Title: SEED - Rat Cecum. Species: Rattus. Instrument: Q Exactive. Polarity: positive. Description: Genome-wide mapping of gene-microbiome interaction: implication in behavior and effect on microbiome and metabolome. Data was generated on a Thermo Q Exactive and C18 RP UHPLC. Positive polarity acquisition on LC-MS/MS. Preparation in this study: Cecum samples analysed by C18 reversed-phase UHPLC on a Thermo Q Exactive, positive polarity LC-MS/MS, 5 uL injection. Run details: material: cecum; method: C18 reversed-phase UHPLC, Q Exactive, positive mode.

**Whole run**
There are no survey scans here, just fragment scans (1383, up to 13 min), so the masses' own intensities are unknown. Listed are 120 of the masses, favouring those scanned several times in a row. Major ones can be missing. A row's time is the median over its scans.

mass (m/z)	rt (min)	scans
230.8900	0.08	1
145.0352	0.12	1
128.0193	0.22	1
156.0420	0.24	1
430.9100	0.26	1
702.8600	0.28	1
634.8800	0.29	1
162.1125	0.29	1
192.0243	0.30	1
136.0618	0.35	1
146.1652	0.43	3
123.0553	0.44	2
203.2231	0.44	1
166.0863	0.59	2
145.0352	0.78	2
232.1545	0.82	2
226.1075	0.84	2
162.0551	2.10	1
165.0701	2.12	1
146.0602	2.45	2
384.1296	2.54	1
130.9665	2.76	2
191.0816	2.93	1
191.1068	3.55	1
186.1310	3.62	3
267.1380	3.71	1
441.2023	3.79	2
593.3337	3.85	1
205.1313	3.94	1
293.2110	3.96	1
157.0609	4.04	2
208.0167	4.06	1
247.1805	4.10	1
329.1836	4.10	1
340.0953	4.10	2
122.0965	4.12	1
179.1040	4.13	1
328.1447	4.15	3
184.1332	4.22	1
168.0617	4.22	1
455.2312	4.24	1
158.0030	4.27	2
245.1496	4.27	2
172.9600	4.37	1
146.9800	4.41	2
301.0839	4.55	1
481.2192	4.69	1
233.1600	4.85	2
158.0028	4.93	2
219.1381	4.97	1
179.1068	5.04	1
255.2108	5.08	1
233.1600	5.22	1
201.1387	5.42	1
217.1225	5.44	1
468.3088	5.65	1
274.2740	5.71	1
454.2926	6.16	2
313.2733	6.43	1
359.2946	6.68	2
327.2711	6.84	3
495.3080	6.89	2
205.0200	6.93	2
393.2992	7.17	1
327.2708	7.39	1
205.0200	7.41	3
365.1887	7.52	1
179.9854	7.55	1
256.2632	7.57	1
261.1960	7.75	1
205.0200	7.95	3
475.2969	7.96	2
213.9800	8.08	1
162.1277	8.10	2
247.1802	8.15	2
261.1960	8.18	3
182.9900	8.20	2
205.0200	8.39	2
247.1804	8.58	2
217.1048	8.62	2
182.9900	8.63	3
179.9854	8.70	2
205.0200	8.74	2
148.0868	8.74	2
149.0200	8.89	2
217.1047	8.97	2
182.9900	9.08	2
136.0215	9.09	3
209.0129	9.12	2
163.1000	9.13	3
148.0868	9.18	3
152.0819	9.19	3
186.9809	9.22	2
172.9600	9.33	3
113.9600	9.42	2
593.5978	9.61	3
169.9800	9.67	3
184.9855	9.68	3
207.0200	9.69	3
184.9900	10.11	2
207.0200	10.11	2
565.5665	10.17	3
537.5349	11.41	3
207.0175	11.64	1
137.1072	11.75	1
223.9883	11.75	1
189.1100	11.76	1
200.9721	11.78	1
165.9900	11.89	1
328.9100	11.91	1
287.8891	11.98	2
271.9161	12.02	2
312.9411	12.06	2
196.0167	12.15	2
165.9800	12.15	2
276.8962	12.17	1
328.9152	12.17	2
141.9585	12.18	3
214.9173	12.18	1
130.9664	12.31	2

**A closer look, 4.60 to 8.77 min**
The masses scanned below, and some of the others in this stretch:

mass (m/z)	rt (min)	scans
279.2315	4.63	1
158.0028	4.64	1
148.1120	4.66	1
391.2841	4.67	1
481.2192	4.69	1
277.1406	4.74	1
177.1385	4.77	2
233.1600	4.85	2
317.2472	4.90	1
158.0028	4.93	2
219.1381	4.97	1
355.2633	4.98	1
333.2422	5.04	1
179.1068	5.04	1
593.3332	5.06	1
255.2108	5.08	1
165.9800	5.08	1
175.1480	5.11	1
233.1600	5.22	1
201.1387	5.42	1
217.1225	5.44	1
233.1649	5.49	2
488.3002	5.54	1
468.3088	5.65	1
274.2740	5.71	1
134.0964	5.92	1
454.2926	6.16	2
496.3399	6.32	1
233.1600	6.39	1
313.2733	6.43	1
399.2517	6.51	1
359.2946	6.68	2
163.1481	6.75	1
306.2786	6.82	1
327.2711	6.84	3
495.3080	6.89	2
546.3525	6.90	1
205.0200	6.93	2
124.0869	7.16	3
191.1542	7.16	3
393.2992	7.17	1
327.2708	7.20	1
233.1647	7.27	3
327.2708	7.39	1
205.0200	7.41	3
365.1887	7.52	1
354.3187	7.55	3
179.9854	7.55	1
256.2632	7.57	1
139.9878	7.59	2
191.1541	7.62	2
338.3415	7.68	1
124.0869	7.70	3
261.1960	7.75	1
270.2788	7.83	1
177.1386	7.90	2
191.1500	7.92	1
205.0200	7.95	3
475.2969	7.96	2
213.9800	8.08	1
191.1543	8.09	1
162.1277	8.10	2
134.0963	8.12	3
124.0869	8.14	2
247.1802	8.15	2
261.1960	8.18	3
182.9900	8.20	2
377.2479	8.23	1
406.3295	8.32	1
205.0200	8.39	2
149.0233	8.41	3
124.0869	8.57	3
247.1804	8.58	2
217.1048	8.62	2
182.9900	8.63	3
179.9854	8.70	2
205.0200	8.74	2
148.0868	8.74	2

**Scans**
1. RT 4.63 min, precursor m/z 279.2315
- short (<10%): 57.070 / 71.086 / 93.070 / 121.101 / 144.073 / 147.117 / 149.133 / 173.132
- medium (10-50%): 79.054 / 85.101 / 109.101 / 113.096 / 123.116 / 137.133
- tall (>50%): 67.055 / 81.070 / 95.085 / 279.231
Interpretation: Ion formula C18H31O2+; adduct and structure open. (p = 1.00). Class: Fatty Acyls.
Peak assignments: 279.231: C18H31O2+ precursor; 149.133: C11H17+; 147.117: C11H15+; 137.133: C10H17+; 123.116: C9H15+; 121.101: C9H13+; 113.096: C7H13O+; 109.101: C8H13+; 95.085: C7H11+; 93.070: C7H9+; 85.101: C6H13+; 81.070: C6H9+; 79.054: C6H7+; 71.086: C5H11+; 67.055: C5H7+; 57.070: C4H9+

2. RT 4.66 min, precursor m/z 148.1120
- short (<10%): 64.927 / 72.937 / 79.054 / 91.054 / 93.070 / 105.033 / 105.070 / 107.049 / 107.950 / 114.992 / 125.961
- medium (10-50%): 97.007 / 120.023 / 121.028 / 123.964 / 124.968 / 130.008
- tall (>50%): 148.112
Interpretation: Ion formula probably C10H14N+. Another ion of the same compound would help confirm this.

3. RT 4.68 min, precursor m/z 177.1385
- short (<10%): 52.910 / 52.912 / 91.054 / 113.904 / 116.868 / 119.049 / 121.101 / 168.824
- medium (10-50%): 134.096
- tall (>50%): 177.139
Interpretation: Ion formula C11H17N2+; adduct and structure open. (p = 1.00).
Peak assignments: 177.139: C11H17N2+ precursor; 134.096: C9H12N+ loss of C2H5N; 121.101: C9H13+ loss of C2H4N2; 91.054: C7H7+ loss of C4H10N2
Possible structures for C11H16N2 [M+H]+ (probability): 1-methyl-3-phenylpiperazine, CN1CCNC(c2ccccc2)C1, p=15%; 1-(3-Methylphenyl)piperazine, Cc1cccc(N2CCNCC2)c1, p=10%; 1-(4-methylphenyl)piperazine, Cc1ccc(N2CCNCC2)cc1, p=3%; not listed, p=72%

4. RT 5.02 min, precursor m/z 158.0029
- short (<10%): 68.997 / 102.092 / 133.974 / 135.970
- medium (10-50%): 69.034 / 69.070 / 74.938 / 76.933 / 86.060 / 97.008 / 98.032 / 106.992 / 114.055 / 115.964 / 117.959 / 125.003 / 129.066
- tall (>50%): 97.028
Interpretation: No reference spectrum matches. No formula scored well. Small ions: 97.028 C5H5O2+.

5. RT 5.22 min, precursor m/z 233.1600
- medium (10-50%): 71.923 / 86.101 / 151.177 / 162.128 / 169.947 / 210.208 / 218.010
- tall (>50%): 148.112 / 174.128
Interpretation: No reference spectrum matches. No formula scored well.

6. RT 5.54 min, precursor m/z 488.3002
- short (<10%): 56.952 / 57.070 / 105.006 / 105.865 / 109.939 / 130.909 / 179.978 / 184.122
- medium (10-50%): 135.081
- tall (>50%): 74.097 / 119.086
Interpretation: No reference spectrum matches. Formula candidates: C28H42NO6+ 0.67. Assuming C28H42NO6+: assigned ions: 135.081 C9H11O+, 119.086 C9H11+, 74.097 C4H12N+, 57.070 C4H9+.

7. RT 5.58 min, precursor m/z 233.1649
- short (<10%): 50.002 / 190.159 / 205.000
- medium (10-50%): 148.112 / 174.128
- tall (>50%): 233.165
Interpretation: Ion C14H21N2O+, likely [M+H]+ of C14H20N2O; structure open. (p = 0.88).
Peak assignments: 233.165: C14H21N2O+ precursor; 190.159: C13H20N+ loss of HNCO; 174.128: C12H16N+ loss of C2H5NO; 148.112: C10H14N+ loss of C4H7NO; 50.002: C3N+

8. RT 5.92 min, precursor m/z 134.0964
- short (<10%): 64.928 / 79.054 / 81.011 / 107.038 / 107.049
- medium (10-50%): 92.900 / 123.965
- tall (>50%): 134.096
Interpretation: Ion formula probably C9H12N+.

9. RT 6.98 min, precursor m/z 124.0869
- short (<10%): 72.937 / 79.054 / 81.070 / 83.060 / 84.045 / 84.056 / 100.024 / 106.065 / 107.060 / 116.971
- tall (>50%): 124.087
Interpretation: Ion formula C6H10N3+; adduct and structure open. (p = 1.00).
Peak assignments: 124.087: C6H10N3+ precursor; 107.060: C6H7N2+ loss of NH3; 84.056: C3H6N3+ loss of C3H4; 83.060: C4H7N2+ loss of C2H3N

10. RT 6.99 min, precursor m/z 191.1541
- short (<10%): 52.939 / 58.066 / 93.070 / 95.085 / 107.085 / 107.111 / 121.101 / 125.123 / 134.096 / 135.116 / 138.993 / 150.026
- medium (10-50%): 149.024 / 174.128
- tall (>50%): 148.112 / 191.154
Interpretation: Ion C12H19N2+, likely [M+H]+ of C12H18N2; structure open. (p = 0.94).
Peak assignments: 191.154: C12H19N2+ precursor; 174.128: C12H16N+ loss of NH3; 148.112: C10H14N+ loss of C2H5N; 135.116: C10H15+ loss of C2H4N2; 134.096: C9H12N+ loss of C3H7N; 121.101: C9H13+ loss of C3H6N2; 107.085: C8H11+ loss of C4H8N2; 95.085: C7H11+ loss of C5H8N2; 58.066: C3H8N+
Possible structures for C12H18N2 [M+H]+ (probability): 1-(2,3-dimethylphenyl)piperazine, Cc1cccc(N2CCNCC2)c1C, p=6%; 1-(3,4-dimethylphenyl)piperazine, Cc1ccc(N2CCNCC2)cc1C, p=4%; 1-(3,5-dimethylphenyl)piperazine, Cc1cc(C)cc(N2CCNCC2)c1, p=4%; not listed, p=86%

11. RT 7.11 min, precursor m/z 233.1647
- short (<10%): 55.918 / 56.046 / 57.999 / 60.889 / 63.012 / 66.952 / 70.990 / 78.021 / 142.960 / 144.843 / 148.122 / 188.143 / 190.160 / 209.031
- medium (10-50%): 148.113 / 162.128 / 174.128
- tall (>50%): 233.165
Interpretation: Ion formula C14H21N2O+; adduct and structure open. (p = 0.99).
Peak assignments: 233.165: C14H21N2O+ precursor; 190.160: C13H20N+ loss of HNCO; 188.143: C13H18N+ loss of CH3NO; 174.128: C12H16N+ loss of C2H5NO; 162.128: C11H16N+ loss of C3H5NO; 148.113: C10H14N+ loss of C4H7NO; 78.021: C4H2N2+•

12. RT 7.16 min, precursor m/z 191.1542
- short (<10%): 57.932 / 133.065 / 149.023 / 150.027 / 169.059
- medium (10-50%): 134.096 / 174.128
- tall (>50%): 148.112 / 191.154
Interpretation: Ion C12H19N2+, likely [M+H]+ of C12H18N2; structure open. (p = 0.89).
Peak assignments: 191.154: C12H19N2+ precursor; 174.128: C12H16N+ loss of NH3; 148.112: C10H14N+ loss of C2H5N; 134.096: C9H12N+ loss of C3H7N

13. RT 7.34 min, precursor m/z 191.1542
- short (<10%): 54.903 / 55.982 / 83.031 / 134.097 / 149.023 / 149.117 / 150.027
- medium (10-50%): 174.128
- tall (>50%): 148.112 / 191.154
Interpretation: Ion C12H19N2+, likely [M+H]+ of C12H18N2; structure open. (p = 0.89).
Peak assignments: 191.154: C12H19N2+ precursor; 174.128: C12H16N+ loss of NH3; 148.112: C10H14N+ loss of C2H5N; 134.097: C9H12N+ loss of C3H7N

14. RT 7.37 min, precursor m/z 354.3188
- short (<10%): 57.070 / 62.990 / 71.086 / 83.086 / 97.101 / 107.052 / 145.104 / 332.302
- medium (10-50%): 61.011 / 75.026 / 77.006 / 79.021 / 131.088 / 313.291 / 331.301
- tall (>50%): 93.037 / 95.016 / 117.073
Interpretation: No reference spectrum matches. No formula scored well. Small ions: 97.101 C7H13+, 83.086 C6H11+, 71.086 C5H11+, 57.070 C4H9+.

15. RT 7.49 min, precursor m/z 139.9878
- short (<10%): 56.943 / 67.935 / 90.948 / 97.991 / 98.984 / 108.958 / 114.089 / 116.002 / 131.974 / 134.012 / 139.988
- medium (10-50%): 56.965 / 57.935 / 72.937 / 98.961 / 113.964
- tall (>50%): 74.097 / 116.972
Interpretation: Likely inorganic or metal-containing ion. (p = 0.80)

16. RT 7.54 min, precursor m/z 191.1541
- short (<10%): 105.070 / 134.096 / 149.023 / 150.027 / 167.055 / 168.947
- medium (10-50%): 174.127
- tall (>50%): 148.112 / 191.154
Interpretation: Ion C12H19N2+, likely [M+H]+ of C12H18N2; structure open. (p = 0.89).
Peak assignments: 191.154: C12H19N2+ precursor; 174.127: C12H16N+ loss of NH3; 148.112: C10H14N+ loss of C2H5N; 134.096: C9H12N+ loss of C3H7N

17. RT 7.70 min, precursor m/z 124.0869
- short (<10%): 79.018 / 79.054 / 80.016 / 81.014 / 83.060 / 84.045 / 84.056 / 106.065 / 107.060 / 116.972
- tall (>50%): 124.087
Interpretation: Ion formula C6H10N3+; adduct and structure open. (p = 1.00). Class: Diazines.
Peak assignments: 124.087: C6H10N3+ precursor; 107.060: C6H7N2+ loss of NH3; 84.056: C3H6N3+ loss of C3H4; 83.060: C4H7N2+ loss of C2H3N

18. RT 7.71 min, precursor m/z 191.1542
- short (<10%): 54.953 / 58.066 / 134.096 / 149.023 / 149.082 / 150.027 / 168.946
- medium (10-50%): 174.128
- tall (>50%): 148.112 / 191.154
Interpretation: Ion C12H19N2+, likely [M+H]+ of C12H18N2; structure open. (p = 0.89).
Peak assignments: 191.154: C12H19N2+ precursor; 174.128: C12H16N+ loss of NH3; 148.112: C10H14N+ loss of C2H5N; 134.096: C9H12N+ loss of C3H7N

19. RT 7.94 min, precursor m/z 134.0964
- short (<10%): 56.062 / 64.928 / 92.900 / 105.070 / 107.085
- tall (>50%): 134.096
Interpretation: Ion formula C9H12N+; adduct and structure open. (p = 0.98).
Peak assignments: 134.096: C9H12N+ precursor; 107.085: C8H11+ loss of HCN; 105.070: C8H9+ loss of CH3N

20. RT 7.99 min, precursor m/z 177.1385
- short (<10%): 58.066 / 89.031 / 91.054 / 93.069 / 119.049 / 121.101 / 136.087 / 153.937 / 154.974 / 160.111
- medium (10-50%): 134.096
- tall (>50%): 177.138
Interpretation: Ion C11H17N2+, likely [M+H]+ of C11H16N2; structure open. (p = 0.89).
Peak assignments: 177.138: C11H17N2+ precursor; 160.111: C11H14N+ loss of NH3; 134.096: C9H12N+ loss of C2H5N; 58.066: C3H8N+
Possible structures for C11H16N2 [M+H]+ (probability): 1-(3-Methylphenyl)piperazine, Cc1cccc(N2CCNCC2)c1, p=20%; 1-(4-methylphenyl)piperazine, Cc1ccc(N2CCNCC2)cc1, p=5%; Ortho-Methylphenylpiperazine, Cc1ccccc1N1CCNCC1, p=3%; 1-methyl-3-phenylpiperazine, CN1CCNC(c2ccccc2)C1, p=3%; not listed, p=69%

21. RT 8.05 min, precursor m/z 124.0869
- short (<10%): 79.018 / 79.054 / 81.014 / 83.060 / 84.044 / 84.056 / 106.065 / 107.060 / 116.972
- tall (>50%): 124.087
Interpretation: Ion formula C6H10N3+; adduct and structure open. (p = 1.00). Class: Diazines.
Peak assignments: 124.087: C6H10N3+ precursor; 107.060: C6H7N2+ loss of NH3; 84.056: C3H6N3+ loss of C3H4; 83.060: C4H7N2+ loss of C2H3N

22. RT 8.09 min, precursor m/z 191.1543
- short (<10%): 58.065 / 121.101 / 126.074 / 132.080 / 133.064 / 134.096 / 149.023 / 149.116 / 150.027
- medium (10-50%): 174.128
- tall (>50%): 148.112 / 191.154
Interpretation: Ion C12H19N2+, likely [M+H]+ of C12H18N2; structure open. (p = 0.89).
Peak assignments: 191.154: C12H19N2+ precursor; 174.128: C12H16N+ loss of NH3; 148.112: C10H14N+ loss of C2H5N; 134.096: C9H12N+ loss of C3H7N; 58.065: C3H8N+

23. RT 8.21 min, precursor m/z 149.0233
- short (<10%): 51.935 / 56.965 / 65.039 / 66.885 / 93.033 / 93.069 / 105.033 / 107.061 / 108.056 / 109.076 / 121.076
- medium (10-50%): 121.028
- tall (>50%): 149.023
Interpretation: Ion formula C8H5O3+; adduct and structure open. (p = 1.00).
Peak assignments: 149.023: C8H5O3+ precursor; 121.028: C7H5O2+ loss of CO; 105.033: C7H5O+ loss of CO2; 93.033: C6H5O+ loss of C2O2; 65.039: C5H5+ loss of C3O3

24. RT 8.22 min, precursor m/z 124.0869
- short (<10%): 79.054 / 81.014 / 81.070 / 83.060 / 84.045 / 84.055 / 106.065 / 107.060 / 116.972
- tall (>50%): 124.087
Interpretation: Ion formula C6H10N3+; adduct and structure open. (p = 1.00). Class: Diazines.
Peak assignments: 124.087: C6H10N3+ precursor; 107.060: C6H7N2+ loss of NH3; 84.055: C3H6N3+ loss of C3H4; 83.060: C4H7N2+ loss of C2H3N

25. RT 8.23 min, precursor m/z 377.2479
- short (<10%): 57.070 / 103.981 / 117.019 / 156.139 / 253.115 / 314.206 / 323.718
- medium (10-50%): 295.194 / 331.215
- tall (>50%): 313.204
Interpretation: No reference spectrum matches. No formula scored well. Small ions: 156.139 C9H18NO+, 57.070 C4H9+.

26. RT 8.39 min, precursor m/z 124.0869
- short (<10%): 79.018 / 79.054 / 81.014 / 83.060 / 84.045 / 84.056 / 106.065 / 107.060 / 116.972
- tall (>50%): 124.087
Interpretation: Ion formula C6H10N3+; adduct and structure open. (p = 1.00).
Peak assignments: 124.087: C6H10N3+ precursor; 107.060: C6H7N2+ loss of NH3; 84.056: C3H6N3+ loss of C3H4; 83.060: C4H7N2+ loss of C2H3N

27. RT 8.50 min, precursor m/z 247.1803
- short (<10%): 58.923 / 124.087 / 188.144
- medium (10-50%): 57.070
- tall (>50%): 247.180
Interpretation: Ion formula C15H23N2O+; adduct and structure open. (p = 0.91).
Peak assignments: 247.180: C15H23N2O+ precursor; 57.070: C4H9+

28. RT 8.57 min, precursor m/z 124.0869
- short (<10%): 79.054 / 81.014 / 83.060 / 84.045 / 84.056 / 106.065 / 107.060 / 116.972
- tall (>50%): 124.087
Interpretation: Ion formula C6H10N3+; adduct and structure open. (p = 1.00). Class: Diazines.
Peak assignments: 124.087: C6H10N3+ precursor; 107.060: C6H7N2+ loss of NH3; 84.056: C3H6N3+ loss of C3H4; 83.060: C4H7N2+ loss of C2H3N

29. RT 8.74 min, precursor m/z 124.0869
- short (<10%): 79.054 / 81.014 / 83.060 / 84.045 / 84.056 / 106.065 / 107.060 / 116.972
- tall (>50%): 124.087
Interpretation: Ion formula C6H10N3+; adduct and structure open. (p = 1.00).
Peak assignments: 124.087: C6H10N3+ precursor; 107.060: C6H7N2+ loss of NH3; 84.056: C3H6N3+ loss of C3H4; 83.060: C4H7N2+ loss of C2H3N

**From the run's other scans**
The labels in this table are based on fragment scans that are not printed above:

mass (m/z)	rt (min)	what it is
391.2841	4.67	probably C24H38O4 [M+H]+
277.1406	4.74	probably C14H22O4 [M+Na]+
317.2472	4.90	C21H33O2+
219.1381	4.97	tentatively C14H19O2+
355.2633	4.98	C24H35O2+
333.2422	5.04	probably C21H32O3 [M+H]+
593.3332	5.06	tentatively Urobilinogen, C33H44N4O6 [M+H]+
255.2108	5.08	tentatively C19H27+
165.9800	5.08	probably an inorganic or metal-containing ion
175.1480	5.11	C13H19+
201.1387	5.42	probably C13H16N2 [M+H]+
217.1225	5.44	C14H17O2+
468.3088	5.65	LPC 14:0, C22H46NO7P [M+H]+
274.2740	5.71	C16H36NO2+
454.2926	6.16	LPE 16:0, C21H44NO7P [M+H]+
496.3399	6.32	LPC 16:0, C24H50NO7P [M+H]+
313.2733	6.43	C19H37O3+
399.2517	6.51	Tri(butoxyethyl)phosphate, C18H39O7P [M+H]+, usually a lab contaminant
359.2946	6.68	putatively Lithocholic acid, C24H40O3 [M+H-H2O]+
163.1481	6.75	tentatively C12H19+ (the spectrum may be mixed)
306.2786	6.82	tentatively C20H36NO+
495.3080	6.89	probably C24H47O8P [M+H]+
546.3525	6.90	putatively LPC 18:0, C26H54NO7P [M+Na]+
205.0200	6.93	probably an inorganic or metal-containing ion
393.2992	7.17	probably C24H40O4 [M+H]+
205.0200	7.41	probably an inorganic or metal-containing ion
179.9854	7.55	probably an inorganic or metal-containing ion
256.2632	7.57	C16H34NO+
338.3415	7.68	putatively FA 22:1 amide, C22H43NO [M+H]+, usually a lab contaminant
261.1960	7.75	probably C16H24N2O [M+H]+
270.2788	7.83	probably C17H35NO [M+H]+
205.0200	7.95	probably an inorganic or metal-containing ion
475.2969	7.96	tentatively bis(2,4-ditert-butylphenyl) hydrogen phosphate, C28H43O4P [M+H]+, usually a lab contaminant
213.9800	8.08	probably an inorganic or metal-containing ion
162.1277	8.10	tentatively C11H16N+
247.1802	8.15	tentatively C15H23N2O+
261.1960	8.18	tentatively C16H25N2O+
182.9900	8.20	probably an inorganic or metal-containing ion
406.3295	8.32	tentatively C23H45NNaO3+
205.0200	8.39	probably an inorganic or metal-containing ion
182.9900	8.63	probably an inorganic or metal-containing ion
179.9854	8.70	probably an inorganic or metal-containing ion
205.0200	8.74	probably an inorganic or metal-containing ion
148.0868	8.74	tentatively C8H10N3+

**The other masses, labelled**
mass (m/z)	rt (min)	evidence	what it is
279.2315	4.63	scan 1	C18H31O2+
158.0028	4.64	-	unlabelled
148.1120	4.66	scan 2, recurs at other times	tentatively C10H14N+ (perhaps background, or a peak's tail)
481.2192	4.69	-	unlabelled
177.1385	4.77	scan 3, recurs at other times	C11H17N2+ (perhaps background, or a peak's tail)
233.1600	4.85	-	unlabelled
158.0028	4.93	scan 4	unlabelled
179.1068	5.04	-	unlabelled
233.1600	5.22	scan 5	unlabelled
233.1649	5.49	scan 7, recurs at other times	probably C14H20N2O [M+H]+ (perhaps background, or a peak's tail)
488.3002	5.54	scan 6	unlabelled
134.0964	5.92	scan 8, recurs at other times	tentatively C9H12N+ (perhaps background, or a peak's tail)
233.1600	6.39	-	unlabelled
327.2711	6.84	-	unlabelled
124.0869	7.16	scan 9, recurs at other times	C6H10N3+ (perhaps background, or a peak's tail)
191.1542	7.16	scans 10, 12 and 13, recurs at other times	probably C12H18N2 [M+H]+ (perhaps background, or a peak's tail)
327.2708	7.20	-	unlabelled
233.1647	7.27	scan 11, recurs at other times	C14H21N2O+ (perhaps background, or a peak's tail)
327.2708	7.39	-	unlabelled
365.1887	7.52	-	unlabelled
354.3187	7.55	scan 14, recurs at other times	unlabelled (perhaps background, or a peak's tail)
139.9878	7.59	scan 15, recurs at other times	probably an inorganic or metal-containing ion (perhaps background, or a peak's tail)
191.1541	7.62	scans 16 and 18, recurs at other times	probably C12H18N2 [M+H]+ (perhaps background, or a peak's tail)
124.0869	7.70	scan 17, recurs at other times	C6H10N3+ (perhaps background, or a peak's tail)
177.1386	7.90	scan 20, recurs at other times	probably C11H16N2 [M+H]+ (perhaps background, or a peak's tail)
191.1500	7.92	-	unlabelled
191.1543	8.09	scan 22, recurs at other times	probably C12H18N2 [M+H]+ (perhaps background, or a peak's tail)
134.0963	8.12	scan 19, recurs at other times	C9H12N+ (perhaps background, or a peak's tail)
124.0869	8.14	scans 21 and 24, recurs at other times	C6H10N3+ (perhaps background, or a peak's tail)
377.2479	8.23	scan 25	unlabelled
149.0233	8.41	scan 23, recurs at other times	C8H5O3+ (perhaps background, or a peak's tail)
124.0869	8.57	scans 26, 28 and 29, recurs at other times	C6H10N3+ (perhaps background, or a peak's tail)
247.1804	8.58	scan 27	C15H23N2O+
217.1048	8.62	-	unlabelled